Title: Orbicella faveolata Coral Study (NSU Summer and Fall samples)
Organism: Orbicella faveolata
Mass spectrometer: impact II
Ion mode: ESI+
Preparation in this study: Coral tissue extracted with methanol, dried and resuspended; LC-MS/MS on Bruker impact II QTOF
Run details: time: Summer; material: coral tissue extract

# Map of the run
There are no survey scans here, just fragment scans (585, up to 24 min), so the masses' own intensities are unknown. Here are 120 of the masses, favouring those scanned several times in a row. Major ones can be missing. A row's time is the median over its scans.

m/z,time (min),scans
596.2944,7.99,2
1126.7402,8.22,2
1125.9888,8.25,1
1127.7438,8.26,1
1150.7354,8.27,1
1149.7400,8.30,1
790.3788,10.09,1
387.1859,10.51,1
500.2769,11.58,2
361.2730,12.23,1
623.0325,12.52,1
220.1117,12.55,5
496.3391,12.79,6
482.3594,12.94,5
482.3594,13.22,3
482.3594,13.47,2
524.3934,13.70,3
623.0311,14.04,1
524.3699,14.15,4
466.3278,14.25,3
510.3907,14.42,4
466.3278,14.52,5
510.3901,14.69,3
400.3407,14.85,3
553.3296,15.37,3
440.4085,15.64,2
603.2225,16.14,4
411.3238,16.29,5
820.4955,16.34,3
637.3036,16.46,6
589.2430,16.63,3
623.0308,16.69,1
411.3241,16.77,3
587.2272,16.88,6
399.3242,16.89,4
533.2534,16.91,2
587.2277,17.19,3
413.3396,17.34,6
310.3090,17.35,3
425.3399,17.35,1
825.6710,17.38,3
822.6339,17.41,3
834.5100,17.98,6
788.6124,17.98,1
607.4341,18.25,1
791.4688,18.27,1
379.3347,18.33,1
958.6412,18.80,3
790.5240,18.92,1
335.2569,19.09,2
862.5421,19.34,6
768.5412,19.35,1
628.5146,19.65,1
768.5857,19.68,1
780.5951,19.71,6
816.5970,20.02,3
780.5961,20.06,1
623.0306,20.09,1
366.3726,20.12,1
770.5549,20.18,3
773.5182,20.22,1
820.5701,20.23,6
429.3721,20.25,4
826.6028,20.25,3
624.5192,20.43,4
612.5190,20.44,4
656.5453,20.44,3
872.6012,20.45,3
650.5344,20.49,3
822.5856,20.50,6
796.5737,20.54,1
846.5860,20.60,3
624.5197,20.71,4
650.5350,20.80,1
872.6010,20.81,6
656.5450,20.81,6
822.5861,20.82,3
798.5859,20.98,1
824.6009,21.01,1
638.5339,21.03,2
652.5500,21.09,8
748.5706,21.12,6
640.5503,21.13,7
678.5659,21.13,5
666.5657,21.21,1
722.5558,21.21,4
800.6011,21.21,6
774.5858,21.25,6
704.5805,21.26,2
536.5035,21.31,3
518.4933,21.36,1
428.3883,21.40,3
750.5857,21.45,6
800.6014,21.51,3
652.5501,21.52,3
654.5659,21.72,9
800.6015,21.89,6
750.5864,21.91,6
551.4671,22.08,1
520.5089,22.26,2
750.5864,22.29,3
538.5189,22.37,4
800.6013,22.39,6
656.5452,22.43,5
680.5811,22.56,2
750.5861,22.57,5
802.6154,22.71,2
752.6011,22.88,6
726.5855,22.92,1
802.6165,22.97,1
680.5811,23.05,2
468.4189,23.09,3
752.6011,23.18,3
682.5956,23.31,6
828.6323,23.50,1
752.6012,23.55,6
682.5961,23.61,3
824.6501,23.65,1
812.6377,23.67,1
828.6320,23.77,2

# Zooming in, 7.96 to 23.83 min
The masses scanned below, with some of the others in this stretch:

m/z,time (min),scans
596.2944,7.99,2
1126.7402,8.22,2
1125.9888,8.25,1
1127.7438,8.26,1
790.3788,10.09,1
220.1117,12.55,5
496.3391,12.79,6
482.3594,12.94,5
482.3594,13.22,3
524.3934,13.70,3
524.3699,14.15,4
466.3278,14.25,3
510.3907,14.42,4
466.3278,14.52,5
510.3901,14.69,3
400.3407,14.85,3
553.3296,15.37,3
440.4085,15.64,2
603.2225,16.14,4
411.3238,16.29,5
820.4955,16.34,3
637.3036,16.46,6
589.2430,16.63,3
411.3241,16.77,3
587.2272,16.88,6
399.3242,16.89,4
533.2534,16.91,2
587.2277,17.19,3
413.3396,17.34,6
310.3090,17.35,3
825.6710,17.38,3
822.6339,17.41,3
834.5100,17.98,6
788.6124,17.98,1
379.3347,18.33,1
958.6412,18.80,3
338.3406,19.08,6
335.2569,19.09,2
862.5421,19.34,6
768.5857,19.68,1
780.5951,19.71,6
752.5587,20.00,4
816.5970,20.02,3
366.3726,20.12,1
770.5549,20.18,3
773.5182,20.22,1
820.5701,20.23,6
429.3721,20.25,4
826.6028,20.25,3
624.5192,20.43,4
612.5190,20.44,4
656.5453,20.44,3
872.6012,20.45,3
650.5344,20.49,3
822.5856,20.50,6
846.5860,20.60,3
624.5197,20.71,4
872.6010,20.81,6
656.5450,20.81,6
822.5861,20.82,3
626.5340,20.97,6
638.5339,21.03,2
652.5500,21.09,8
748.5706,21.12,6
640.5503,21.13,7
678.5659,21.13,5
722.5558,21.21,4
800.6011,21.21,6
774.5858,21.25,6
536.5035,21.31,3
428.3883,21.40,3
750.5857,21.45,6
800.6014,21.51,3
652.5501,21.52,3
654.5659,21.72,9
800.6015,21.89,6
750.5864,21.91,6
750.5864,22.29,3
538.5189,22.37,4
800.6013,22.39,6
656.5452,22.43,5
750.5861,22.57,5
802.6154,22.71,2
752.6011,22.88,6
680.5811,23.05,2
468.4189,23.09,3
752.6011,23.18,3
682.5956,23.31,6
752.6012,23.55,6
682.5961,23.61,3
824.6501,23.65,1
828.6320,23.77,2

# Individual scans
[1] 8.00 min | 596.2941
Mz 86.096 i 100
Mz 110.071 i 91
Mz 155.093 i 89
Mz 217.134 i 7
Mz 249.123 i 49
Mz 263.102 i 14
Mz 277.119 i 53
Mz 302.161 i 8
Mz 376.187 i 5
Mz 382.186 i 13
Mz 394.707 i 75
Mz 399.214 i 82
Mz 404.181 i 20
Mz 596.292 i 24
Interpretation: Low-mass fragments fit 155.093 C6H11N4O+, 110.071 C5H8N3+, 86.096 C5H12N+. Often a marker: 110.071 (histidine immonium), 86.096 (leucine or isoleucine immonium); isomers are possible. No formula scored well. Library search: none.

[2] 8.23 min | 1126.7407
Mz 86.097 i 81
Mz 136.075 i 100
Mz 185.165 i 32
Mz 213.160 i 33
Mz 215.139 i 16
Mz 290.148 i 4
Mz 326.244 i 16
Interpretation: Low-mass fragments fit 136.075 C8H10NO+, 86.097 C5H12N+. Often a marker: 136.075 (tyrosine immonium), 86.097 (leucine or isoleucine immonium); isomers are possible. No formula scored well. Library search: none.

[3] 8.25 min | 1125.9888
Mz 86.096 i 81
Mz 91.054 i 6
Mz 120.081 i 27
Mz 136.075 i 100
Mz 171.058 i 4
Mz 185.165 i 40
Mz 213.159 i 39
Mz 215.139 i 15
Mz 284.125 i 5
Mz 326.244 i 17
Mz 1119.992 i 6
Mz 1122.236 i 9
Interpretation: Low-mass fragments fit 136.075 C8H10NO+, 120.081 C8H10N+, 91.054 C7H7+, 86.096 C5H12N+. Often a marker: 136.075 (tyrosine immonium), 120.081 (phenylalanine immonium), 86.096 (leucine or isoleucine immonium); isomers are possible. No formula scored well. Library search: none.

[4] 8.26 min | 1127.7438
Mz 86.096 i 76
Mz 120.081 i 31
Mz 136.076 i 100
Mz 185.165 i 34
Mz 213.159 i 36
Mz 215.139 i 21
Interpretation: Low-mass fragments fit 136.076 C8H10NO+, 120.081 C8H10N+, 86.096 C5H12N+. Often a marker: 136.076 (tyrosine immonium), 120.081 (phenylalanine immonium), 86.096 (leucine or isoleucine immonium); isomers are possible. No formula scored well. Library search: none.

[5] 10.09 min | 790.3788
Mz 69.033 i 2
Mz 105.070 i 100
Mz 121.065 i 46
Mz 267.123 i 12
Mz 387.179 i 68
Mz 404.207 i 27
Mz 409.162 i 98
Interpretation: Low-mass fragments fit 121.065 C8H9O+, 105.070 C8H9+. No formula scored well. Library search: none.

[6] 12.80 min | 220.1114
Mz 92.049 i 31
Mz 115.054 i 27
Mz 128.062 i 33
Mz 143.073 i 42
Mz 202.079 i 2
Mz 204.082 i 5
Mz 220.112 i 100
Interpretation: Likely N-phenyl-2H-naphthalen-1-imine, C1=Cc2ccccc2C(=Nc2ccccc2)C1 (C16H13N, [M+H]+). Class: Naphthalenes.
Ranked candidates for C16H13N [M+H]+: N-phenyl-2H-naphthalen-1-imine, C1=Cc2ccccc2C(=Nc2ccccc2)C1 (0.72) | N-phenyl-1H-naphthalen-2-imine, C1=Cc2ccccc2CC1=Nc1ccccc1 (0.06) | not listed (0.22)

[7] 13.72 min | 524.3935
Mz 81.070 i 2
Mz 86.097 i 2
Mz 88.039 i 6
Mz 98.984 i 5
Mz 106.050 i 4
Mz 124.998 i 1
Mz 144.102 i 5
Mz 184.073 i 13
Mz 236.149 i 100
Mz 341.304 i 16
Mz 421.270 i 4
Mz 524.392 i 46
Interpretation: lyso-DGTS or lyso-DGTA betaine lipid; LDGTS 20:3; C30H53NO6; [M+H]+.

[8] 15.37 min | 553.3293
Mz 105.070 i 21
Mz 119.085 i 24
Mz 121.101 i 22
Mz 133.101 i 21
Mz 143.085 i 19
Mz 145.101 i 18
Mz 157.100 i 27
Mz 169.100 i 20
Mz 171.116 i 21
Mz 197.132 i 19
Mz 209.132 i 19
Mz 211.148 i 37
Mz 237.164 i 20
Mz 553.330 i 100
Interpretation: Low-mass fragments fit 171.116 C13H15+, 133.101 C10H13+, 121.101 C9H13+, 119.085 C9H11+, 105.070 C8H9+. No formula scored well. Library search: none.

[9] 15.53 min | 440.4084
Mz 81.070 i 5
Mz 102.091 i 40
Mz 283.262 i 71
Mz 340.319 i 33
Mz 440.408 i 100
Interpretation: The ion is C27H54NO3+.

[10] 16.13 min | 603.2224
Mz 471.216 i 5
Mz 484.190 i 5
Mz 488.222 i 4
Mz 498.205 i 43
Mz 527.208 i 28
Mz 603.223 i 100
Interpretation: Tentative formulas, best first: C35H31N4O6+ 0.18. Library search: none.

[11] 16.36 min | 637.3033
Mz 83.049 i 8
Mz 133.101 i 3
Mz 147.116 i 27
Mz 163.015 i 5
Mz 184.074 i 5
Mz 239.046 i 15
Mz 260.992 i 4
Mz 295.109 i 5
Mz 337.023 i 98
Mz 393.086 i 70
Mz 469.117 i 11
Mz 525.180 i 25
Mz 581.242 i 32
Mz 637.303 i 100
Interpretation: Neutral losses: C4H8 to 581.242. [M+H]+ of C33H50O8P2; best candidate, uncertain: CC(C)(C)c1ccc(OP2(=O)OCC3(CO2)COP(=O)(Oc2ccc(C(C)(C)C)cc2C(C)(C)C)OC3)c(C(C)(C)C)c1.
Ranked candidates for C33H50O8P2 [M+H]+: CC(C)(C)c1ccc(OP2(=O)OCC3(CO2)COP(=O)(Oc2ccc(C(C)(C)C)cc2C(C)(C)C)OC3)c(C(C)(C)C)c1 (0.63) | not listed (0.37)

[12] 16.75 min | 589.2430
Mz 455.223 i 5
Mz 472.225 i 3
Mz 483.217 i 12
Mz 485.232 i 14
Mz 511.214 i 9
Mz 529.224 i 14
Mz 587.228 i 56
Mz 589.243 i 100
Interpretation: Neutral losses: C2H4O2 to 529.224. Ion formula probably C35H33N4O5+.

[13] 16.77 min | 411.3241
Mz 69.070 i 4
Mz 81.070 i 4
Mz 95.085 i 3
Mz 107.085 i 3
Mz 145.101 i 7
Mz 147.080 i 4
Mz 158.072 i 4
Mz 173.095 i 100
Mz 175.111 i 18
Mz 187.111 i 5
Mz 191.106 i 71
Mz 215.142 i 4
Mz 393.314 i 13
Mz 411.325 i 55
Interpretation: Neutral losses: H2O to 393.314. The ion is C28H43O2+. Class: Steroids and steroid derivatives.
Ranked candidates: Ergosterol peroxide, CC(C)C(C)C=CC(C)C1CCC2C1(C)CCC1C23C=CC2(CC(O)CCC12C)OO3 as [M+H-H2O]+ (0.26) | C=C(CCC(C)C1CCC2C3=C(CCC21C)C1(C)CCC(O)CC1=CC3=O)C(C)C as [M+H]+ (in silico) (0.12) | not listed (0.62)

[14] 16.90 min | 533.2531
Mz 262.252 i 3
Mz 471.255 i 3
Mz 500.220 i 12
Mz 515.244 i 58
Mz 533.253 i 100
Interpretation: Neutral losses: H2O to 515.244. C33H33N4O3+; most likely C33H32N4O3 as [M+H]+. No structure assigned. Class: Tetrapyrroles and derivatives.

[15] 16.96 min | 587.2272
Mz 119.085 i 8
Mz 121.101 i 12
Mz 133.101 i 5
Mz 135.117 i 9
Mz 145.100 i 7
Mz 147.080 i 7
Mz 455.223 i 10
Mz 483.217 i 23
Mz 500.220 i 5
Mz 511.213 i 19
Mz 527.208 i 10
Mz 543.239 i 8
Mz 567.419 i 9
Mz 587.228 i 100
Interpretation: Neutral losses: CO2 to 543.239, C2H4O2 to 527.208. Ion formula probably C35H31N4O5+. This scan alone may not settle the call.
Ranked candidates for C35H30N4O5 [M+H]+: C=CC1=C(C)c2cc3[nH]c(c(C=CC(=O)O)c3C)c3c4nc(cc5[nH]c(cc1n2)c(C)c5C=C)C(C)=C4C(=O)C3C(=O)OC (0.27) | not listed (0.73)

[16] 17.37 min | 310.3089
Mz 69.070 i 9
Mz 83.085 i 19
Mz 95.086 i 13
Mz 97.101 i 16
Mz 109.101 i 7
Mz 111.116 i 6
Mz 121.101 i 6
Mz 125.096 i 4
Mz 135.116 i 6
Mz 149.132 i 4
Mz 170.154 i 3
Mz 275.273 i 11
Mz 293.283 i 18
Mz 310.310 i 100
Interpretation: Neutral losses: NH3 to 293.283, H2O + NH3 to 275.273. A weak lead: FA 20:1 amide, C20H39NO, [M+H]+.

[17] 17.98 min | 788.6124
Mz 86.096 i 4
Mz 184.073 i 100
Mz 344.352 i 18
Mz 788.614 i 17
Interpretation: C44H87NO8P+; most likely C44H86NO8P as [M+H]+. No structure assigned. Class: Glycerophospholipids.

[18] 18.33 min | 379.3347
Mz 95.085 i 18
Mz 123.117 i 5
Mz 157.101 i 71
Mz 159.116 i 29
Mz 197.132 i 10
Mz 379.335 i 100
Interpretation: Ion formula probably C28H43+.
Ranked candidates: Cc1c2c(cc3c1CCC1(C)C3CCC1C(C)CCC(C)C(C)C)CC(O)CC2 as [M+H-H2O]+ (0.07) | Cc1c2c(cc3c1CCC1(C)C3CCC1C(C)CCC(C)C(C)C)CCC=C2 as [M+H]+ (0.06) | not listed (0.87)

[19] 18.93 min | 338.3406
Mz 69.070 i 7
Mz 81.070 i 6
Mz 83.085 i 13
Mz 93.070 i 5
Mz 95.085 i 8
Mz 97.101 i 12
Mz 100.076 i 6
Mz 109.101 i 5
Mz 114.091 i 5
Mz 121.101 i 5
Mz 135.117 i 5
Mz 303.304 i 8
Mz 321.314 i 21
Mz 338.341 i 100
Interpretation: Neutral losses: NH3 to 321.314, H2O + NH3 to 303.304. C22H44NO+; most likely C22H43NO as [M+H]+. No structure assigned. Class: Fatty Acyls.

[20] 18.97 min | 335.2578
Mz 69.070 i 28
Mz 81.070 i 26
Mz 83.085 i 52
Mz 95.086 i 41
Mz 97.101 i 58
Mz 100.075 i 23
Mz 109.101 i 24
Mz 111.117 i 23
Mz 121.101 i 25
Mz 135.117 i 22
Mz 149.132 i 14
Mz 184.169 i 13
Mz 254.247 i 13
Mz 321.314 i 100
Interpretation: The ion is C21H35O3+. This scan alone may not settle the call.
Ranked candidates for C21H34O3 [M+H]+: 3-[(Z)-hexadec-7-enyl]-4-methylfuran-2,5-dione, CCCCCCCCC=CCCCCCCC1=C(C)C(=O)OC1=O (0.06) | CCCC(C)CC(C)CC(C)C=C(C)c1oc(=O)c(C)c(O)c1C (0.05) | not listed (0.89)

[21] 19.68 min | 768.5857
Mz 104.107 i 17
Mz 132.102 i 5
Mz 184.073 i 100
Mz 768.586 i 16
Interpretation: Ion formula probably C42H84NNaO7P+.

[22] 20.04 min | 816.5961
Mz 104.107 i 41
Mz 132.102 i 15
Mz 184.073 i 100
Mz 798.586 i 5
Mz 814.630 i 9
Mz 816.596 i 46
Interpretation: Low-mass fragments fit 132.102 C6H14NO2+, 104.107 C5H14NO+. Often a marker: 104.107 (choline); isomers are possible. No formula scored well. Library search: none.

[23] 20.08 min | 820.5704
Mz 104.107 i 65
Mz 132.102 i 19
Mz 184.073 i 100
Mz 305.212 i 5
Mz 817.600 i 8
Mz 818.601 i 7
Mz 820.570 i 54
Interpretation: Low-mass fragments fit 132.102 C6H14NO2+, 104.107 C5H14NO+. Often a marker: 104.107 (choline); isomers are possible. No formula scored well. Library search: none.

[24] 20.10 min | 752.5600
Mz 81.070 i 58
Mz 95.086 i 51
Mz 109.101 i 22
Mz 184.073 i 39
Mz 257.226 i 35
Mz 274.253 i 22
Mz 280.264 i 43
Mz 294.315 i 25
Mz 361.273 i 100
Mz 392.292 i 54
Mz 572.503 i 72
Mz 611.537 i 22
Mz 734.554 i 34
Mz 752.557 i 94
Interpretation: Ion formula probably C43H79NO7P+. Class: Glycerophospholipids.

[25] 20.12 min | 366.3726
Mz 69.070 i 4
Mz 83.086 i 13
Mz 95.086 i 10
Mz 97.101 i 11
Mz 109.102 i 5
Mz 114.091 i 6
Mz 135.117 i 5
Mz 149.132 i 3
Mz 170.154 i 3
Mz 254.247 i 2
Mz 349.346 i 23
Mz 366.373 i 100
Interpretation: Neutral losses: NH3 to 349.346. C24H48NO+; most likely C24H47NO as [M+H]+. No structure assigned.

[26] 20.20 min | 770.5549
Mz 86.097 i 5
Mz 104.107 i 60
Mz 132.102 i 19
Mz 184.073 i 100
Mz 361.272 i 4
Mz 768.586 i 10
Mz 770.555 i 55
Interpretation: Low-mass fragments fit 132.102 C6H14NO2+, 104.107 C5H14NO+. Often a marker: 104.107 (choline); isomers are possible. No formula scored well. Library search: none.

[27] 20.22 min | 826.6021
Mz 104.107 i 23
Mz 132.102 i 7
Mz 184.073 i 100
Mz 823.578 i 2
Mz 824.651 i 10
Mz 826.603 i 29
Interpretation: Low-mass fragments fit 132.102 C6H14NO2+, 104.107 C5H14NO+. Often a marker: 104.107 (choline); isomers are possible. No formula scored well. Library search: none.

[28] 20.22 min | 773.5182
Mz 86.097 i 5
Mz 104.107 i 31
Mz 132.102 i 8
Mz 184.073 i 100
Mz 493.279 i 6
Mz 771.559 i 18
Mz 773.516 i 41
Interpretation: Low-mass fragments fit 132.102 C6H14NO2+, 104.107 C5H14NO+. Often a marker: 104.107 (choline); isomers are possible. No formula scored well. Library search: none.

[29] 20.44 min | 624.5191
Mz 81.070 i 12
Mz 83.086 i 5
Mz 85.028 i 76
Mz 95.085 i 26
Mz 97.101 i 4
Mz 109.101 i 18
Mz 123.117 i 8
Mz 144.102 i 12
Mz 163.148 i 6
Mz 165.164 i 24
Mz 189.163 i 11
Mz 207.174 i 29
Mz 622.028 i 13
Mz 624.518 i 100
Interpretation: Low-mass fragments fit 165.164 C12H21+, 144.102 C7H14NO2+, 109.101 C8H13+, 95.085 C7H11+, 85.028 C4H5O2+. Tentative formulas, best first: C37H70NO6+ 0.59. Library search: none.

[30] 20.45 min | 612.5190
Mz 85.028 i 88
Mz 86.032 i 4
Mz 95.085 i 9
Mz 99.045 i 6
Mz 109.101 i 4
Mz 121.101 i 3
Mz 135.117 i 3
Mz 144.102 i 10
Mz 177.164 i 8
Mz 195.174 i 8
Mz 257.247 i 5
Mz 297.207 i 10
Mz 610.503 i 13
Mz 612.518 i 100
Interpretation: Low-mass fragments fit 144.102 C7H14NO2+, 95.085 C7H11+, 85.028 C4H5O2+. Tentative formulas, best first: C36H70NO6+ 0.69. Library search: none.

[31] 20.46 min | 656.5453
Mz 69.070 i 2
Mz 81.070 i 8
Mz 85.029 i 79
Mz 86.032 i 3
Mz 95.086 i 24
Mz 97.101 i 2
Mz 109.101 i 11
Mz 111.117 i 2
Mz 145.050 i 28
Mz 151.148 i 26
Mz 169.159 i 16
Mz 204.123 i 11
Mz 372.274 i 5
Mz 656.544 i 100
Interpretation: Low-mass fragments fit 169.159 C11H21O+, 151.148 C11H19+, 145.050 C6H9O4+, 95.086 C7H11+, 85.029 C4H5O2+. No formula scored well. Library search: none.

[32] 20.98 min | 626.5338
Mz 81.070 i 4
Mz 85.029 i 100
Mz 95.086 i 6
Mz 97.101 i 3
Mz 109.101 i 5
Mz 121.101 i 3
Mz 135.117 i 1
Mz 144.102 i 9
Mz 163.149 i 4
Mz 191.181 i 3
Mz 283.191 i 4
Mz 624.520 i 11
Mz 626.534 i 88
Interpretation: The ion is best explained as C37H72NO6+.

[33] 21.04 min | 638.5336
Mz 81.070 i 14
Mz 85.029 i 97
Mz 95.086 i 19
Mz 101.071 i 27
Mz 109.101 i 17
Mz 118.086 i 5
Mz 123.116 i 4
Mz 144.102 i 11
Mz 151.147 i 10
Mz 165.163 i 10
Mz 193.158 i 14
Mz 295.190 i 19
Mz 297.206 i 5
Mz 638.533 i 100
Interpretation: The ion is best explained as C38H72NO6+.

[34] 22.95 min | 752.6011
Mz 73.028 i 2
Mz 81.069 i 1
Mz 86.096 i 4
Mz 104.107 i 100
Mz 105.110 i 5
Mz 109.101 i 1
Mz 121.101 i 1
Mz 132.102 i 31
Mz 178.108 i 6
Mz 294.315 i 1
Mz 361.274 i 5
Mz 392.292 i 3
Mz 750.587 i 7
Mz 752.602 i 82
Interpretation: Ion formula probably C44H82NO8+.

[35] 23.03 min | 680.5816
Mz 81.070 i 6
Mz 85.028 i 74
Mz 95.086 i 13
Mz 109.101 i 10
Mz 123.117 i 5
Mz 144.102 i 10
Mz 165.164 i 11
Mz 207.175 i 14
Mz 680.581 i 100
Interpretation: Low-mass fragments fit 165.164 C12H21+, 144.102 C7H14NO2+, 109.101 C8H13+, 95.086 C7H11+, 85.028 C4H5O2+. Tentative formulas, best first: C41H78NO6+ 0.70. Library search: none.

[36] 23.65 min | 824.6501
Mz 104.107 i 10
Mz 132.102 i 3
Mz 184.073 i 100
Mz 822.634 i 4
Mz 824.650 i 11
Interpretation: C48H91NO7P+; most likely C48H90NO7P as [M+H]+. No structure assigned. Class: Glycerophospholipids.

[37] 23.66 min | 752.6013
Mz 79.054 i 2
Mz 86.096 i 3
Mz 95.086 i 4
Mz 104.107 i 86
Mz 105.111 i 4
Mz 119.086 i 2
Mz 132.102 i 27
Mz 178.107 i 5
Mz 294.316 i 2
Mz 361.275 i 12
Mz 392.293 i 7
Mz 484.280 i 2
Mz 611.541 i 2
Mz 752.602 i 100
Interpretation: Ion formula probably C44H82NO8+.

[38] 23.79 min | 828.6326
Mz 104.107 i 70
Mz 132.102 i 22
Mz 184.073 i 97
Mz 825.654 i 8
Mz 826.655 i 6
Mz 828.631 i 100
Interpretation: Low-mass fragments fit 132.102 C6H14NO2+, 104.107 C5H14NO+. Often a marker: 104.107 (choline); isomers are possible. No formula scored well. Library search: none.

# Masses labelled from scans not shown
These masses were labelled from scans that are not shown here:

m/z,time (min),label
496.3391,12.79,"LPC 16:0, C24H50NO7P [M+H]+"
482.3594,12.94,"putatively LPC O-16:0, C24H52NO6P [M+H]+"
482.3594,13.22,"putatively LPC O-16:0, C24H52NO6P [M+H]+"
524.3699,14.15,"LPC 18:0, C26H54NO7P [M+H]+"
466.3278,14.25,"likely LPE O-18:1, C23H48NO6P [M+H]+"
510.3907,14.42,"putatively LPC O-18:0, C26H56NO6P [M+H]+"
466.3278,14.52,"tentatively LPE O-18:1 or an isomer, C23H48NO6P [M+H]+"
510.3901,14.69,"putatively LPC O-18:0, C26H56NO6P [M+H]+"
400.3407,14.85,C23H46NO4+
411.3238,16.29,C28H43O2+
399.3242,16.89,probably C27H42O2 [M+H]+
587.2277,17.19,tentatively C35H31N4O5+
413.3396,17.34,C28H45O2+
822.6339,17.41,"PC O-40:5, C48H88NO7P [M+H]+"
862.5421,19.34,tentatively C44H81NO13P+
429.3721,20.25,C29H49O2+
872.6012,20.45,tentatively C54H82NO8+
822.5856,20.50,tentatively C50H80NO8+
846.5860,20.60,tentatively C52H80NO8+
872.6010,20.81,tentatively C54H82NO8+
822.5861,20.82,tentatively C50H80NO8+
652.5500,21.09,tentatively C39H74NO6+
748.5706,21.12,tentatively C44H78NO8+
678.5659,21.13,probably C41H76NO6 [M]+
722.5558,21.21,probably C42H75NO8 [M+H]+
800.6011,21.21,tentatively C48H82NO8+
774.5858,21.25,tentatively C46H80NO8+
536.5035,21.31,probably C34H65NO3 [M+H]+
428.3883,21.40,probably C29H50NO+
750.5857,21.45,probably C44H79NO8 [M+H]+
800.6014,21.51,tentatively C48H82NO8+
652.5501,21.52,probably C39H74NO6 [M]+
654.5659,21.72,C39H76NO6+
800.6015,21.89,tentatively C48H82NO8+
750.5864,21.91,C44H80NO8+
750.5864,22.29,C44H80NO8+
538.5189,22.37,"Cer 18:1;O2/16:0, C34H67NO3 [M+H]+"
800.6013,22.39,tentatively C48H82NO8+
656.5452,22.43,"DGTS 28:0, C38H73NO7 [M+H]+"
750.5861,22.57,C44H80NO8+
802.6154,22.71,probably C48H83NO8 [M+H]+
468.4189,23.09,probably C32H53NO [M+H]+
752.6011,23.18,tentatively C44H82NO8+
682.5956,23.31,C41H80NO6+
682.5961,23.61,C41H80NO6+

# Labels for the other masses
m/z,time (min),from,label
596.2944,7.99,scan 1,unlabelled
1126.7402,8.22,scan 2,unlabelled
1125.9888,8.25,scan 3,unlabelled
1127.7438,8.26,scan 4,unlabelled
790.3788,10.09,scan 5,unlabelled
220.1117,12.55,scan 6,"likely N-phenyl-2H-naphthalen-1-imine, C16H13N [M+H]+"
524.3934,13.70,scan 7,"LDGTS 20:3, C30H53NO6 [M+H]+"
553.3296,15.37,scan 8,unlabelled
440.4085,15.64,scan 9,C27H54NO3+
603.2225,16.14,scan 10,unlabelled
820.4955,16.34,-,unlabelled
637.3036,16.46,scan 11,"tentatively CC(C)(C)c1ccc(OP2(=O)OCC3(CO2)COP(=O)(Oc2ccc(C(C)(C)C)cc2C(C)(C)C)OC3)c(C(C)(C)C)c1, C33H50O8P2 [M+H]+, usually a lab contaminant"
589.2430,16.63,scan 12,tentatively C35H33N4O5+
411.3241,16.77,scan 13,C28H43O2+
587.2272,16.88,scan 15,tentatively C35H31N4O5+
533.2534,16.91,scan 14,probably C33H32N4O3 [M+H]+
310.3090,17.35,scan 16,"tentatively FA 20:1 amide, C20H39NO [M+H]+"
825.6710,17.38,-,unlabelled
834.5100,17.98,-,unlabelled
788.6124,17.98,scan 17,probably C44H86NO8P [M+H]+
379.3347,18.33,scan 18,tentatively C28H43+
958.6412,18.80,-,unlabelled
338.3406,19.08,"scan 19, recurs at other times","probably C22H43NO [M+H]+ (perhaps background, or a peak's tail)"
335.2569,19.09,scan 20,probably C21H35O3+
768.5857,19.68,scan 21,tentatively C42H84NNaO7P+
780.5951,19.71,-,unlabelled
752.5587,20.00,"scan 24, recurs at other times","tentatively C43H79NO7P+ (perhaps background, or a peak's tail)"
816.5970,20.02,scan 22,unlabelled
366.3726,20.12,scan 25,probably C24H47NO [M+H]+
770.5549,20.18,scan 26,unlabelled
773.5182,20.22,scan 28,unlabelled
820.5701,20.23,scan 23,unlabelled
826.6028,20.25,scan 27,unlabelled
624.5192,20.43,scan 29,unlabelled
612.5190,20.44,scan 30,unlabelled
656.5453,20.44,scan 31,unlabelled
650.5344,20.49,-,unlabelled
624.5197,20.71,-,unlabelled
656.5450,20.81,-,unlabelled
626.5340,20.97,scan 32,C37H72NO6+
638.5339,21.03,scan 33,C38H72NO6+
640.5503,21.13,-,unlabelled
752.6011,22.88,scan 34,tentatively C44H82NO8+
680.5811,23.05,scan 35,unlabelled
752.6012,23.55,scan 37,tentatively C44H82NO8+
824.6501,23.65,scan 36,probably C48H90NO7P [M+H]+
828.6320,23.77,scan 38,unlabelled